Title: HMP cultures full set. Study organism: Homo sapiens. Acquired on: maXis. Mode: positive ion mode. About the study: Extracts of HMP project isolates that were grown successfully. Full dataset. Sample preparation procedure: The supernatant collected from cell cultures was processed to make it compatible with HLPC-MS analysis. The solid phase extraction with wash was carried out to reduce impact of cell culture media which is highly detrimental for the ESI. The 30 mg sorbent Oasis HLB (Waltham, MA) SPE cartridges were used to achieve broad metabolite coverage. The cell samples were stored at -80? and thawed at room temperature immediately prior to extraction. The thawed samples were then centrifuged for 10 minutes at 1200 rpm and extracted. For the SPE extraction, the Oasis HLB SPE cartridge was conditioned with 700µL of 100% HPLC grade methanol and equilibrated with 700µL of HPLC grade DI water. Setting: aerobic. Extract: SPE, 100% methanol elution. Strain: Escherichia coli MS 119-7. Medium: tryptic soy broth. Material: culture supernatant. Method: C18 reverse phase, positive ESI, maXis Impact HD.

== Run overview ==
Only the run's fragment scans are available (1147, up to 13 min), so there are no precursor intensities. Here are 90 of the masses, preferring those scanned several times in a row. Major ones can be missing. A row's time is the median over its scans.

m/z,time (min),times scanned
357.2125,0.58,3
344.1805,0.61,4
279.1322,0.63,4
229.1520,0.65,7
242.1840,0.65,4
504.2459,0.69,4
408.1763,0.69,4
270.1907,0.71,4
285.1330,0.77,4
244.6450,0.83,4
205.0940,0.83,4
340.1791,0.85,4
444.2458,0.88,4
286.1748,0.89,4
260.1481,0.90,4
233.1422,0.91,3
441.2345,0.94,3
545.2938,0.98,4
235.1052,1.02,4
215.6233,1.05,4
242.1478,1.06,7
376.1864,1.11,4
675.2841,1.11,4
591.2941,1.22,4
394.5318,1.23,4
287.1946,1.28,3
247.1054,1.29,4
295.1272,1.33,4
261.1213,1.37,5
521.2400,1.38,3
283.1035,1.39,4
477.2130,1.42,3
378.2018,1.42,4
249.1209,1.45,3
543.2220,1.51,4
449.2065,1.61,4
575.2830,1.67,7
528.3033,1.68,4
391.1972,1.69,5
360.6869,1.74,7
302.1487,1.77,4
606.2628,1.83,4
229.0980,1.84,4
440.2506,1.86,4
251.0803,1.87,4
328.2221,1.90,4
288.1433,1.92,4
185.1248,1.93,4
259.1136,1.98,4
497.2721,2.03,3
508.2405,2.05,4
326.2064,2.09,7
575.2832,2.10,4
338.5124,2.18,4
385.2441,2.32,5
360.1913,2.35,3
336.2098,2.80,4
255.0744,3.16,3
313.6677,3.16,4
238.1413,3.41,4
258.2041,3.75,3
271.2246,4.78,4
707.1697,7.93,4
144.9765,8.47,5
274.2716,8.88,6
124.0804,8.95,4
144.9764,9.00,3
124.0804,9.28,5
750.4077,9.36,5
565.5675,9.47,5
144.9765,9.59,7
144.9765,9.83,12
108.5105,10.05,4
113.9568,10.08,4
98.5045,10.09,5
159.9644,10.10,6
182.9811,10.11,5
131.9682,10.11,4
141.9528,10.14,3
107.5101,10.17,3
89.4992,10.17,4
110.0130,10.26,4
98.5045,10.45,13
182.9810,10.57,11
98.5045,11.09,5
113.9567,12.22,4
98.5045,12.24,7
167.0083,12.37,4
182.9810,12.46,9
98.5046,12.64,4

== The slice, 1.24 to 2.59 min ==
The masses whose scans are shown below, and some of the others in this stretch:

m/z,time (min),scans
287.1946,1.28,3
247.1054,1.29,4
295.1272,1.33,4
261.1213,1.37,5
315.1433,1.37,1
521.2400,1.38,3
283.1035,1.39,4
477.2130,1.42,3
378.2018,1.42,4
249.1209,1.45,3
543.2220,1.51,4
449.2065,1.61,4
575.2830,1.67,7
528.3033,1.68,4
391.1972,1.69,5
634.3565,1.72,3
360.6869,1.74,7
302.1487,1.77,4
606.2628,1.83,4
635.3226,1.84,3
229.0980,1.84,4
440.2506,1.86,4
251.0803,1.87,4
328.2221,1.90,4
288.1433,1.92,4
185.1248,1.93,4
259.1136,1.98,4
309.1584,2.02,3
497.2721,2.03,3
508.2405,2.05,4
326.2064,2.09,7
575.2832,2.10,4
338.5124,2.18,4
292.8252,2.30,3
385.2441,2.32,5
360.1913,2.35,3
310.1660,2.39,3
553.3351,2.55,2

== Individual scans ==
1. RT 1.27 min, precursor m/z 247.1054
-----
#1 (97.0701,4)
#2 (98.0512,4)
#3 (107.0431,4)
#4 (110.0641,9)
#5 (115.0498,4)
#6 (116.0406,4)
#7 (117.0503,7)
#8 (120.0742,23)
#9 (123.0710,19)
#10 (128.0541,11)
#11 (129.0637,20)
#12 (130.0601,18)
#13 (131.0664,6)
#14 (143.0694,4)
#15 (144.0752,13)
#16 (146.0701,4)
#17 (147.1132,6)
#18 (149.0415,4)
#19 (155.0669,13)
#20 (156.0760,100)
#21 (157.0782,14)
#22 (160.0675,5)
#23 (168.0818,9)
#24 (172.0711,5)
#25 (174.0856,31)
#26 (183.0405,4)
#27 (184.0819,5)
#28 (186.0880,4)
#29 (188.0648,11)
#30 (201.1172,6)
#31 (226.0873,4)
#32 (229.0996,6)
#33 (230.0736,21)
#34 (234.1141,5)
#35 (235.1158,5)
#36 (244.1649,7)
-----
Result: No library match. Formula candidates: C11H14F3N2O+ 0.08.

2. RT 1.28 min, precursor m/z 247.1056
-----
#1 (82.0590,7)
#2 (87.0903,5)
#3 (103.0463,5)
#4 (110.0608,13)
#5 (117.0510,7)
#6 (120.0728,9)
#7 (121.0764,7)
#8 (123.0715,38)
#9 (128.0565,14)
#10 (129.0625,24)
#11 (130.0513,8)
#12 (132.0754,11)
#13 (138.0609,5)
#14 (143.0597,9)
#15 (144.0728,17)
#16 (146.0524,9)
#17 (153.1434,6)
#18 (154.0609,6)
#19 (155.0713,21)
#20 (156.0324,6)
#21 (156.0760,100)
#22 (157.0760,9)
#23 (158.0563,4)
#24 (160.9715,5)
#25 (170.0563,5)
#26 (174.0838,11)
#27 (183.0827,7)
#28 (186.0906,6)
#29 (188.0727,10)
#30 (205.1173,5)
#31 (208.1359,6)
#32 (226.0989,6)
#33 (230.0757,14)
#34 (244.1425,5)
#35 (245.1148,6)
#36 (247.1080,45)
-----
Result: The ion is C13H15N2O3+. A better scan would help confirm this. Much of the strong signal is not assigned to this ion.

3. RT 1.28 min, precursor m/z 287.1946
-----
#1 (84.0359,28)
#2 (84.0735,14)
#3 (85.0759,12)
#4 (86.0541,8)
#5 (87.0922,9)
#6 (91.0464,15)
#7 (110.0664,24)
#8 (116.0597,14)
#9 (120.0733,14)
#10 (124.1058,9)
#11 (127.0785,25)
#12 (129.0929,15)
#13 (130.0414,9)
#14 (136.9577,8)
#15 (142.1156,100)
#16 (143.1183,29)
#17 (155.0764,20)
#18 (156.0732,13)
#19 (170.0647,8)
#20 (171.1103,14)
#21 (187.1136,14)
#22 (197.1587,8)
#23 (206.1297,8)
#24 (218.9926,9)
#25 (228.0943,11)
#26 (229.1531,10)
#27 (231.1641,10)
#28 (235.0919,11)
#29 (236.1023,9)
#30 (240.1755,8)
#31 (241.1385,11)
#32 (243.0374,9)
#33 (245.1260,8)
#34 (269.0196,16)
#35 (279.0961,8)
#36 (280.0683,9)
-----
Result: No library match. No formula scored well. By mass alone: 87.0922 C4H11N2+, 85.0759 C4H9N2+.

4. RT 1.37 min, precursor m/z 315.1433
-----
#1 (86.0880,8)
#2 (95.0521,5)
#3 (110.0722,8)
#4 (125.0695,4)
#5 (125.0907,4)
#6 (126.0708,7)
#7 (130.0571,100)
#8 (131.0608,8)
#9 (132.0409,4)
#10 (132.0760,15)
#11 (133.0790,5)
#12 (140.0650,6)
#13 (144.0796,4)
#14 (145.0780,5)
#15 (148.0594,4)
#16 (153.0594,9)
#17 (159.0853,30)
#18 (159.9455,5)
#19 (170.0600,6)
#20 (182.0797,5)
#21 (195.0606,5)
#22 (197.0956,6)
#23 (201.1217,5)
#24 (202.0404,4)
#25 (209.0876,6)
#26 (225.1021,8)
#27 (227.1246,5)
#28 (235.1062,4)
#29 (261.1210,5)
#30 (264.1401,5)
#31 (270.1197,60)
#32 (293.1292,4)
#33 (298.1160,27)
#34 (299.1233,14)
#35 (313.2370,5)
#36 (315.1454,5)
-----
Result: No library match. Formula candidates: C14H20N4NaO3+ 0.09. Neutral losses: NH3 to 298.1160, CH3NO to 270.1197.

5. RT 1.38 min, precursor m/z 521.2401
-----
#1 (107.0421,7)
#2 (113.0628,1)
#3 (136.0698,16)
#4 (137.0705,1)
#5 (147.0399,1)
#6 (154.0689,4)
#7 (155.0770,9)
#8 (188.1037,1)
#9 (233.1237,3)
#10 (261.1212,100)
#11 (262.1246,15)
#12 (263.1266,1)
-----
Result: The ion is C28H33N4O6+. Class: Carboxylic acids and derivatives.
Peak assignments:
- 261.1212 = C14H17N2O3+

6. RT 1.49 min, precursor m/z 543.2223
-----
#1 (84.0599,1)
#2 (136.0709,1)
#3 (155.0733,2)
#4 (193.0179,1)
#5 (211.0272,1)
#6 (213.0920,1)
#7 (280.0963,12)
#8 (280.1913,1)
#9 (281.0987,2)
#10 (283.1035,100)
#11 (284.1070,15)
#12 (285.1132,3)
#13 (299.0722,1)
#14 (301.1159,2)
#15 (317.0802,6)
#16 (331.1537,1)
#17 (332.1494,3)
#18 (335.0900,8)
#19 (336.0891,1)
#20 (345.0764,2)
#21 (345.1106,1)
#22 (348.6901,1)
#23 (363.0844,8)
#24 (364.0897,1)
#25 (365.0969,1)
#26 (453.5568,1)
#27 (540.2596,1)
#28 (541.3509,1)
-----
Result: The ion is C28H32N4NaO6+.
Peak assignments:
- 280.0963 = C17H14NO3+
- 317.0802 = C20H13O4+

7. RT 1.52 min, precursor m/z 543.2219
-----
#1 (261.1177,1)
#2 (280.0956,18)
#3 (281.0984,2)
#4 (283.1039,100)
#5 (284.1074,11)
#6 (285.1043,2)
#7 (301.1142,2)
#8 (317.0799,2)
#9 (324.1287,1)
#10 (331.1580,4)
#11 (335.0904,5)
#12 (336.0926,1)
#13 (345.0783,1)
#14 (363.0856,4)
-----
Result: The ion is C28H32N4NaO6+. Class: Carboxylic acids and derivatives.

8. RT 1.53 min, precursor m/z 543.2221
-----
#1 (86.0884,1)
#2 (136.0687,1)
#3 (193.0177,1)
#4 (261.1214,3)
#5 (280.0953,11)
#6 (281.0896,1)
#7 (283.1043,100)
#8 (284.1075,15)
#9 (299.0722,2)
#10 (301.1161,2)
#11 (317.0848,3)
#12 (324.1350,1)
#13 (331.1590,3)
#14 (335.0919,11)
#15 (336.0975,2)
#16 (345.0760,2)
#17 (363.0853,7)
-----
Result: The ion is C28H32N4NaO6+.

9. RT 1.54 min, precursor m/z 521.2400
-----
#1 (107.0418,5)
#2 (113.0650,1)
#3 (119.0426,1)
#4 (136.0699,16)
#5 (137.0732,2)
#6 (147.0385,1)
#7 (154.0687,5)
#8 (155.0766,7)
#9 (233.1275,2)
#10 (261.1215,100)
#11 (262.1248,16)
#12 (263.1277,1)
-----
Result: The ion is C28H33N4O6+.
Peak assignments:
- 261.1215 = C14H17N2O3+

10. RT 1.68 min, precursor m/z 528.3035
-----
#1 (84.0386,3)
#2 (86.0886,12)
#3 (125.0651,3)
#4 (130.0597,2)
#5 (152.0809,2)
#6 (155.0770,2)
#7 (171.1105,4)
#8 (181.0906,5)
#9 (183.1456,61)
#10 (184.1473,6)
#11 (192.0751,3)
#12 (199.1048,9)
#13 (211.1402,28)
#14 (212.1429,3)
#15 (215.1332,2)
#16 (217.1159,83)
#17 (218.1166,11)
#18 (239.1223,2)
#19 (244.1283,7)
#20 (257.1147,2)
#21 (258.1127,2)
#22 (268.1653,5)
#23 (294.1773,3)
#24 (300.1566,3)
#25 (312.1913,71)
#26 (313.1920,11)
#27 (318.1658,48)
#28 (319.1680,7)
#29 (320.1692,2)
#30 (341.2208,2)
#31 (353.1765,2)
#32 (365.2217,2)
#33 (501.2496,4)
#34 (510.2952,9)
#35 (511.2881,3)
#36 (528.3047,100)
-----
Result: Likely formula C24H41N5O8 ([M+H]+, ion C24H42N5O8+).
Structure candidates for C24H41N5O8 [M+H]+, most likely first:
- CC(C)CC(NC(=O)C1CCCN1)C(=O)NC(C(=O)N1CCCC1C(=O)NC(C(=O)O)C(C)O)C(C)O (in silico) (13%)
- CCC(C)C(NC(=O)C1CCCN1)C(=O)NC(C(=O)N1CCCC1C(=O)NC(C(=O)O)C(C)O)C(C)O (in silico) (5%)
- not listed (82%)
Peak assignments:
- 199.1048 = C7H13N5O2+•
- 211.1402 = C6H19N4O4+
- 244.1283 = C10H18N3O4+
- 268.1653 = C13H22N3O3+
- 312.1913 = C15H26N3O4+
- 318.1658 = C13H24N3O6+
- 528.3047 = C24H42N5O8+ (precursor)

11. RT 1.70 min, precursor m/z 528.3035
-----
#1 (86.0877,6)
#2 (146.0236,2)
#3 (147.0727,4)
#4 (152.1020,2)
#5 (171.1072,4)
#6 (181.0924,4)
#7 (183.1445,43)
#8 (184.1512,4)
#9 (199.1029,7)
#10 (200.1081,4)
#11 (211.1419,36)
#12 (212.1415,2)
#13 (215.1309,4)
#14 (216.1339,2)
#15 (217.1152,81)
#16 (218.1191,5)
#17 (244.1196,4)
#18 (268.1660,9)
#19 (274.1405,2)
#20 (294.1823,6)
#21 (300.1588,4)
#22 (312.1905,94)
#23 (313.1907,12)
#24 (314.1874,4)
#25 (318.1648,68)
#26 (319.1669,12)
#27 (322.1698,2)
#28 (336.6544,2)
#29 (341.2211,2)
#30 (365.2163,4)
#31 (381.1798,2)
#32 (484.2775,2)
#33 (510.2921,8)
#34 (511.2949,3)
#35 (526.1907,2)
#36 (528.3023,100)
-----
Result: Likely formula C24H41N5O8 ([M+H]+, ion C24H42N5O8+). Class: Polypeptides.
Structure candidates for C24H41N5O8 [M+H]+, most likely first:
- CC(C)CC(NC(=O)C1CCCN1)C(=O)NC(C(=O)N1CCCC1C(=O)NC(C(=O)O)C(C)O)C(C)O (in silico) (13%)
- CCC(C)C(NC(=O)C1CCCN1)C(=O)NC(C(=O)N1CCCC1C(=O)NC(C(=O)O)C(C)O)C(C)O (in silico) (5%)
- not listed (82%)
Peak assignments:
- 181.0924 = C4H13N4O4+
- 199.1029 = C4H15N4O5+
- 244.1196 = C12H14N5O+
- 312.1905 = C15H26N3O4+
- 318.1648 = C13H24N3O6+
- 510.2921 = C24H40N5O7+ (H2O lost)
- 528.3023 = C24H42N5O8+ (precursor)

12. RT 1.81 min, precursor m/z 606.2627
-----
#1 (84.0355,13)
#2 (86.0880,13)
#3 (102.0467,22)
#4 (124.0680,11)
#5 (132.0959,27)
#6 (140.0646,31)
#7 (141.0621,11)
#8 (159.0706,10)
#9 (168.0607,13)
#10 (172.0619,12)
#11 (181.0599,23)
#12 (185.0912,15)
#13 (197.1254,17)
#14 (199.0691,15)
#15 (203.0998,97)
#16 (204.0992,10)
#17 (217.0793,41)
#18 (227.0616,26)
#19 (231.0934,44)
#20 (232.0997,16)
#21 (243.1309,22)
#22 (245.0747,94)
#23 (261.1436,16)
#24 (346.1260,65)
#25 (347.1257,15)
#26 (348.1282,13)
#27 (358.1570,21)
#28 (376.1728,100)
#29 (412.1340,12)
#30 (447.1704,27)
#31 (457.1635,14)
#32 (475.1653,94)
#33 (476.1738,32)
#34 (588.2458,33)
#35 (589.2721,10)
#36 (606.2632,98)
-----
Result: Likely formula C24H39N5O13 ([M+H]+, ion C24H40N5O13+).
Peak assignments:
- 102.0467 = C8H6+•
- 168.0607 = C3H10N3O5+
- 172.0619 = C8H6N5+
- 181.0599 = C8H9N2O3+
- 185.0912 = C8H13N2O3+
- 197.1254 = C8H15N5O+•
- 217.0793 = C6H11N5O4+•
- 227.0616 = C4H11N4O7+
- 231.0934 = C4H15N4O7+
- 243.1309 = C6H19N4O6+
- 261.1436 = C11H21N2O5+
- 346.1260 = C13H20N3O8+
- 412.1340 = C17H22N3O9+
- 447.1704 = C17H27N4O10+
- 457.1635 = C16H29N2O13+
- 475.1653 = C18H27N4O11+
- 588.2458 = C24H38N5O12+ (H2O lost)
- 606.2632 = C24H40N5O13+ (precursor)

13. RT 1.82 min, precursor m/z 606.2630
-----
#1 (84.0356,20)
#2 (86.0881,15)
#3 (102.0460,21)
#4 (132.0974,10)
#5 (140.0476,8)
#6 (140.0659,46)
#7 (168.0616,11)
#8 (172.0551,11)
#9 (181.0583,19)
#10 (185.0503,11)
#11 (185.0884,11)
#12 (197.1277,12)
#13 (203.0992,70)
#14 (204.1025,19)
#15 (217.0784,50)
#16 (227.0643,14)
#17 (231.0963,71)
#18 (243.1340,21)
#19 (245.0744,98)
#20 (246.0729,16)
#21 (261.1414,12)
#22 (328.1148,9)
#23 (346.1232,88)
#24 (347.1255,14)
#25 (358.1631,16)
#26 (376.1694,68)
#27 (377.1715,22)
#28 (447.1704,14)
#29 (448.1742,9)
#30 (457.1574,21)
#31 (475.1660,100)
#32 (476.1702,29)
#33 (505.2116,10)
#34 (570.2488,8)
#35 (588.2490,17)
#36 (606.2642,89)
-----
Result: Likely formula C24H39N5O13 ([M+H]+, ion C24H40N5O13+).
Peak assignments:
- 102.0460 = C8H6+•
- 168.0616 = C3H10N3O5+
- 197.1277 = C10H17N2O2+
- 231.0963 = C9H15N2O5+
- 243.1340 = C11H19N2O4+
- 346.1232 = C13H20N3O8+
- 358.1631 = C17H26O8+•
- 376.1694 = C15H26N3O8+
- 447.1704 = C17H27N4O10+
- 448.1742 = C14H30N3O13+
- 505.2116 = C20H33N4O11+
- 588.2490 = C24H38N5O12+ (H2O lost)
- 606.2642 = C24H40N5O13+ (precursor)

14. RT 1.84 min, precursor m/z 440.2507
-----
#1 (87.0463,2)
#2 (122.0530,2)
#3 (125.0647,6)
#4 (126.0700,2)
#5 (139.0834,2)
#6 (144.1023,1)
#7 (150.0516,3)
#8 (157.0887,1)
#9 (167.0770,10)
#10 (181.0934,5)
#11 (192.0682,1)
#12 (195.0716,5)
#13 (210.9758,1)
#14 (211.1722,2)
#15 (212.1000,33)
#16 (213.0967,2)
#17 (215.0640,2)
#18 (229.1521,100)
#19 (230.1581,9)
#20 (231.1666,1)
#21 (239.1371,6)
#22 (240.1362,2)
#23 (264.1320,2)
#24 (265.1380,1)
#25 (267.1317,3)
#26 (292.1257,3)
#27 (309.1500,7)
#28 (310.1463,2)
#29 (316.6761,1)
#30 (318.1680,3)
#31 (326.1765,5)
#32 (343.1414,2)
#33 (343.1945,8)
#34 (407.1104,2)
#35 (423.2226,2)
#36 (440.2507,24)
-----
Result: Likely formula C20H33N5O6 ([M+H]+, ion C20H34N5O6+).
Structure candidates for C20H33N5O6 [M+H]+, most likely first:
- CC(C)CC(NC(=O)C1CCCN1C(=O)C(CC(N)=O)NC(=O)C1CCCN1)C(=O)O (in silico) (9%)
- CCC(C)C(NC(=O)C1CCCN1C(=O)C(CC(N)=O)NC(=O)C1CCCN1)C(=O)O (in silico) (6%)
- not listed (85%)
Peak assignments:
- 181.0934 = C4H13N4O4+
- 195.0716 = C4H11N4O5+
- 343.1945 = C15H27N4O5+ (C5H7NO lost)
- 440.2507 = C20H34N5O6+ (precursor)

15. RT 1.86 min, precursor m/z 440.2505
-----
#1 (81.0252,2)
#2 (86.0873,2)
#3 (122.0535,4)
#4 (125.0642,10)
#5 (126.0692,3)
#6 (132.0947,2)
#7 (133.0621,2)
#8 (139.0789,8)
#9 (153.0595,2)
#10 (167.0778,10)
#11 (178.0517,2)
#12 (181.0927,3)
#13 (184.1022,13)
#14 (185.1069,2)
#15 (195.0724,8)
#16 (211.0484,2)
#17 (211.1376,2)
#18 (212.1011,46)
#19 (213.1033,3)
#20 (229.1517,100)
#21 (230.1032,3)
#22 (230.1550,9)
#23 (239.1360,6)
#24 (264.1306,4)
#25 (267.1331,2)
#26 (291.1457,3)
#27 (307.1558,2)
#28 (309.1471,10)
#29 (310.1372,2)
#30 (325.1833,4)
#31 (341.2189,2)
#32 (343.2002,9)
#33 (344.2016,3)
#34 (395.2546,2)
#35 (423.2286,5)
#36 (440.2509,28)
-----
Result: Likely formula C20H33N5O6 ([M+H]+, ion C20H34N5O6+).
Structure candidates for C20H33N5O6 [M+H]+, most likely first:
- CC(C)CC(NC(=O)C1CCCN1C(=O)C(CC(N)=O)NC(=O)C1CCCN1)C(=O)O (in silico) (9%)
- CCC(C)C(NC(=O)C1CCCN1C(=O)C(CC(N)=O)NC(=O)C1CCCN1)C(=O)O (in silico) (6%)
- not listed (85%)
Peak assignments:
- 195.0724 = C4H11N4O5+
- 212.1011 = C9H14N3O3+
- 440.2509 = C20H34N5O6+ (precursor)

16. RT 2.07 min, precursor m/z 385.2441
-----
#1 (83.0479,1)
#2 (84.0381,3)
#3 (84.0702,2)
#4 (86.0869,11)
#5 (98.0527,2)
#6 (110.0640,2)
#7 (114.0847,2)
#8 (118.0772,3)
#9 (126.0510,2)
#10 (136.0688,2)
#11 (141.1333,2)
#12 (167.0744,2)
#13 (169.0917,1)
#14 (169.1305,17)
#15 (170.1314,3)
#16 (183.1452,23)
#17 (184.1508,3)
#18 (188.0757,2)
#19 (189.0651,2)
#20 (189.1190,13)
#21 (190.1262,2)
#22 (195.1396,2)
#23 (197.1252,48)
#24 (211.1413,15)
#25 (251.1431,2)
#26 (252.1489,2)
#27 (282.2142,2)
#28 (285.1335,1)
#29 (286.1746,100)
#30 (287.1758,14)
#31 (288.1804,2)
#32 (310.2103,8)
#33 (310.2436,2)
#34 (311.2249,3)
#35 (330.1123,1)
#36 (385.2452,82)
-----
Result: Likely formula C18H32N4O5 ([M+H]+, ion C18H33N4O5+).
Structure candidates for C18H32N4O5 [M+H]+, most likely first:
- CC(C)CC(NC(=O)C1CCCN1C(=O)C(N)C(C)C)C(=O)NCC(=O)O (in silico) (7%)
- CCC(C)C(NC(=O)C1CCCN1C(=O)C(N)C(C)C)C(=O)NCC(=O)O (in silico) (4%)
- not listed (89%)
Peak assignments:
- 197.1252 = C5H17N4O4+
- 286.1746 = C13H24N3O4+ (C5H9NO lost)
- 310.2103 = C16H28N3O3+ (C2H5NO2 lost)
- 385.2452 = C18H33N4O5+ (precursor)

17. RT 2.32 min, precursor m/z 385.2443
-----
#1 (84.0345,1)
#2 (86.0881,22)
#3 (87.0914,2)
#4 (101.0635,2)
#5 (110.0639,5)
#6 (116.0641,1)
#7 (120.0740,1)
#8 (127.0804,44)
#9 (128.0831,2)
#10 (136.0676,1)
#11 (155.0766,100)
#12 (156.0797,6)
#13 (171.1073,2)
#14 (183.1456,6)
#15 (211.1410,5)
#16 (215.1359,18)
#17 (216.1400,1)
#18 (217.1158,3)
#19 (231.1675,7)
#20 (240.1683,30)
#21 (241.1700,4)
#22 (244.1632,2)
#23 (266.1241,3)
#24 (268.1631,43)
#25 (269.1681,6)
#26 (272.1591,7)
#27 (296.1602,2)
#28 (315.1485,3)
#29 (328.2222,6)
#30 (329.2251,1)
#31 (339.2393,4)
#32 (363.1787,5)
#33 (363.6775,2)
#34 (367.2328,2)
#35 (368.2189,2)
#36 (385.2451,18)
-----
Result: The ion is C18H33N4O5+.
Structure candidates for C18H32N4O5 [M+H]+, most likely first:
- CCC(C)C(NC(=O)CNC(=O)C1CCCN1)C(=O)NC(C(=O)O)C(C)C (in silico) (3%)
- CC(C)CC(NC(=O)C1CCCN1C(=O)CN)C(=O)NC(C(=O)O)C(C)C (in silico) (3%)
- CCC(C)C(NC(=O)C1CCCN1C(=O)CN)C(=O)NC(C(=O)O)C(C)C (in silico) (3%)
- CC(C)CC(NC(=O)CNC(=O)C1CCCN1)C(=O)NC(C(=O)O)C(C)C (in silico) (3%)
- not listed (88%)
Peak assignments:
- 211.1410 = C6H19N4O4+
- 240.1683 = C12H22N3O2+
- 268.1631 = C13H22N3O3+
- 272.1591 = C12H22N3O4+
- 328.2222 = C16H30N3O4+ (C2H3NO lost)
- 385.2451 = C18H33N4O5+ (precursor)

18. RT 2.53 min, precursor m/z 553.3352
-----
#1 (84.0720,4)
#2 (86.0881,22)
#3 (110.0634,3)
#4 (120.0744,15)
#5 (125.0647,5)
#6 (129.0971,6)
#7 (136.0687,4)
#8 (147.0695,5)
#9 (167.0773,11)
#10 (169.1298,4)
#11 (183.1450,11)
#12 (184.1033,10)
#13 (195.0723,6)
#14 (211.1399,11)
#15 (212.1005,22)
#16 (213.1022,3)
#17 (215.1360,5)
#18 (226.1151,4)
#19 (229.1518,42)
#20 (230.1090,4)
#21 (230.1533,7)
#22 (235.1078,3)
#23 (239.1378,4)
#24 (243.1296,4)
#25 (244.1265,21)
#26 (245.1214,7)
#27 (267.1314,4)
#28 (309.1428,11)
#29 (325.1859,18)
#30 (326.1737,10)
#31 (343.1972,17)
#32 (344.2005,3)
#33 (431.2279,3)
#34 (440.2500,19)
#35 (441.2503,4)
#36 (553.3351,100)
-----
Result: Likely formula C26H44N6O7 ([M+H]+, ion C26H45N6O7+).
Peak assignments:
- 195.0723 = C4H11N4O5+
- 211.1399 = C6H19N4O4+
- 235.1078 = C12H15N2O3+
- 239.1378 = C12H19N2O3+
- 243.1296 = C6H19N4O6+
- 309.1428 = C15H21N2O5+
- 325.1859 = C15H25N4O4+
- 326.1737 = C17H26O6+•
- 343.1972 = C15H27N4O5+
- 441.2503 = C24H33N4O4+
- 553.3351 = C26H45N6O7+ (precursor)

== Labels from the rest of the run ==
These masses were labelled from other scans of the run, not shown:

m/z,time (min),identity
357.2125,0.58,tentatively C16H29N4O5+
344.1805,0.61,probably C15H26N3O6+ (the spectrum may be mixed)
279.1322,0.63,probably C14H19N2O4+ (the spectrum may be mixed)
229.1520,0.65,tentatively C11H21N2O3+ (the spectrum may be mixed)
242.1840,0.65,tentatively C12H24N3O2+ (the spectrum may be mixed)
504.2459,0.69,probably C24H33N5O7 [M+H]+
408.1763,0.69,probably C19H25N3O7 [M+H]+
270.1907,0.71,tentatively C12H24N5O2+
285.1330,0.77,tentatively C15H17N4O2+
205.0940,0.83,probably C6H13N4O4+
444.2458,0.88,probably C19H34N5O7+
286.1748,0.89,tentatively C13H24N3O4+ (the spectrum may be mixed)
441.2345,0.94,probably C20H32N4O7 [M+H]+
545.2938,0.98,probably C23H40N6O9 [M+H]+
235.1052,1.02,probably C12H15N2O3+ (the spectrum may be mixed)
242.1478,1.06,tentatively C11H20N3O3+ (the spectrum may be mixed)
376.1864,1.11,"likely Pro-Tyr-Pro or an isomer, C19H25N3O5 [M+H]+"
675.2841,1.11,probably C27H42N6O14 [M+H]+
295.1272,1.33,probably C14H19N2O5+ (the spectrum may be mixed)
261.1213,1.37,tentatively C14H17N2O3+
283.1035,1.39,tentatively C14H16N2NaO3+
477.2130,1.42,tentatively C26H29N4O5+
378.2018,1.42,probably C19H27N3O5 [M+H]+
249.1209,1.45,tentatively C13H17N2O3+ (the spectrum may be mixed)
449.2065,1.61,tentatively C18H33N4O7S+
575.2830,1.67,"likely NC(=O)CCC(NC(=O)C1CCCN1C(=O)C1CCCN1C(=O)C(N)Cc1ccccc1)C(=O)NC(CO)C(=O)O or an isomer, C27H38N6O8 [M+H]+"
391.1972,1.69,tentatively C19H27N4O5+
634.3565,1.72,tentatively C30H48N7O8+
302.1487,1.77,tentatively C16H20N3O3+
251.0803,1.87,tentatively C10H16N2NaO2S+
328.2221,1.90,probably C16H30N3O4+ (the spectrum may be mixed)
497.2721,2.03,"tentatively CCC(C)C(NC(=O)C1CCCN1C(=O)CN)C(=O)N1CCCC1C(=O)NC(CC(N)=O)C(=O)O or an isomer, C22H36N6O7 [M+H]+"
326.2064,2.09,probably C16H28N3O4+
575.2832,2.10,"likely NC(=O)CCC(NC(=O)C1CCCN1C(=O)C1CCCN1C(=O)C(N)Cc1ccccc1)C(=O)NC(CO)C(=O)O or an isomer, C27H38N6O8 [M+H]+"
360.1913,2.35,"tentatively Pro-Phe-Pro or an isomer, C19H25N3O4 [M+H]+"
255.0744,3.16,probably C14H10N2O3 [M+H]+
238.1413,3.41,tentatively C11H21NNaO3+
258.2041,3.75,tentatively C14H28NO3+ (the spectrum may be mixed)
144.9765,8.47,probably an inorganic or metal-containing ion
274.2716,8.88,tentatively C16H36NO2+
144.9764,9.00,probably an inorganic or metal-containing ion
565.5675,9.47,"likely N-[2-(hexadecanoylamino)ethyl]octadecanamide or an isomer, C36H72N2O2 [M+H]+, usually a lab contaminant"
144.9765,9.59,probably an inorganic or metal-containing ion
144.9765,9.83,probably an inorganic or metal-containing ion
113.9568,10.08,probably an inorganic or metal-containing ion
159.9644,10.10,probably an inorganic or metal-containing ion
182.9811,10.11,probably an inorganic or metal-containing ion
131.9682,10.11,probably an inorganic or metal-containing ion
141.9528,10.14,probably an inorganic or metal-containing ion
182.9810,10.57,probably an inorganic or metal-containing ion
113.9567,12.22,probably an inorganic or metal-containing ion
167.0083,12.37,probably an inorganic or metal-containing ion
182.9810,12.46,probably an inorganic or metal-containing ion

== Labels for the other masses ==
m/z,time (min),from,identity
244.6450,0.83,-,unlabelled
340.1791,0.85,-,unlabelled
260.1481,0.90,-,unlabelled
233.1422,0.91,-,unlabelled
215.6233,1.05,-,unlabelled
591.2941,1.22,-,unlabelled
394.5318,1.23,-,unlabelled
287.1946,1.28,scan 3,unlabelled
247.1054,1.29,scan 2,probably C13H15N2O3+ (the spectrum may be mixed)
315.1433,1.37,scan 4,unlabelled
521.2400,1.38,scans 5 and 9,C28H33N4O6+
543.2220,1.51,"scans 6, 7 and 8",C28H32N4NaO6+
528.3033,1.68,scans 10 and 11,probably C24H41N5O8 [M+H]+
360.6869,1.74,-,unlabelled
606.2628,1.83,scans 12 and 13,probably C24H39N5O13 [M+H]+
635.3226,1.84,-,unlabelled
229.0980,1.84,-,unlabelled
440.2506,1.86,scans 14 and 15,probably C20H33N5O6 [M+H]+
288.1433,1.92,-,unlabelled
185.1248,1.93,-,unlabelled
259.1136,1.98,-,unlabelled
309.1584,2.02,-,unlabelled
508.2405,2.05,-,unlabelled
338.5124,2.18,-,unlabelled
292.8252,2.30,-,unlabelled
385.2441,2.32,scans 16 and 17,probably C18H32N4O5 [M+H]+
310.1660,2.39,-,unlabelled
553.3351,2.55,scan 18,probably C26H44N6O7 [M+H]+
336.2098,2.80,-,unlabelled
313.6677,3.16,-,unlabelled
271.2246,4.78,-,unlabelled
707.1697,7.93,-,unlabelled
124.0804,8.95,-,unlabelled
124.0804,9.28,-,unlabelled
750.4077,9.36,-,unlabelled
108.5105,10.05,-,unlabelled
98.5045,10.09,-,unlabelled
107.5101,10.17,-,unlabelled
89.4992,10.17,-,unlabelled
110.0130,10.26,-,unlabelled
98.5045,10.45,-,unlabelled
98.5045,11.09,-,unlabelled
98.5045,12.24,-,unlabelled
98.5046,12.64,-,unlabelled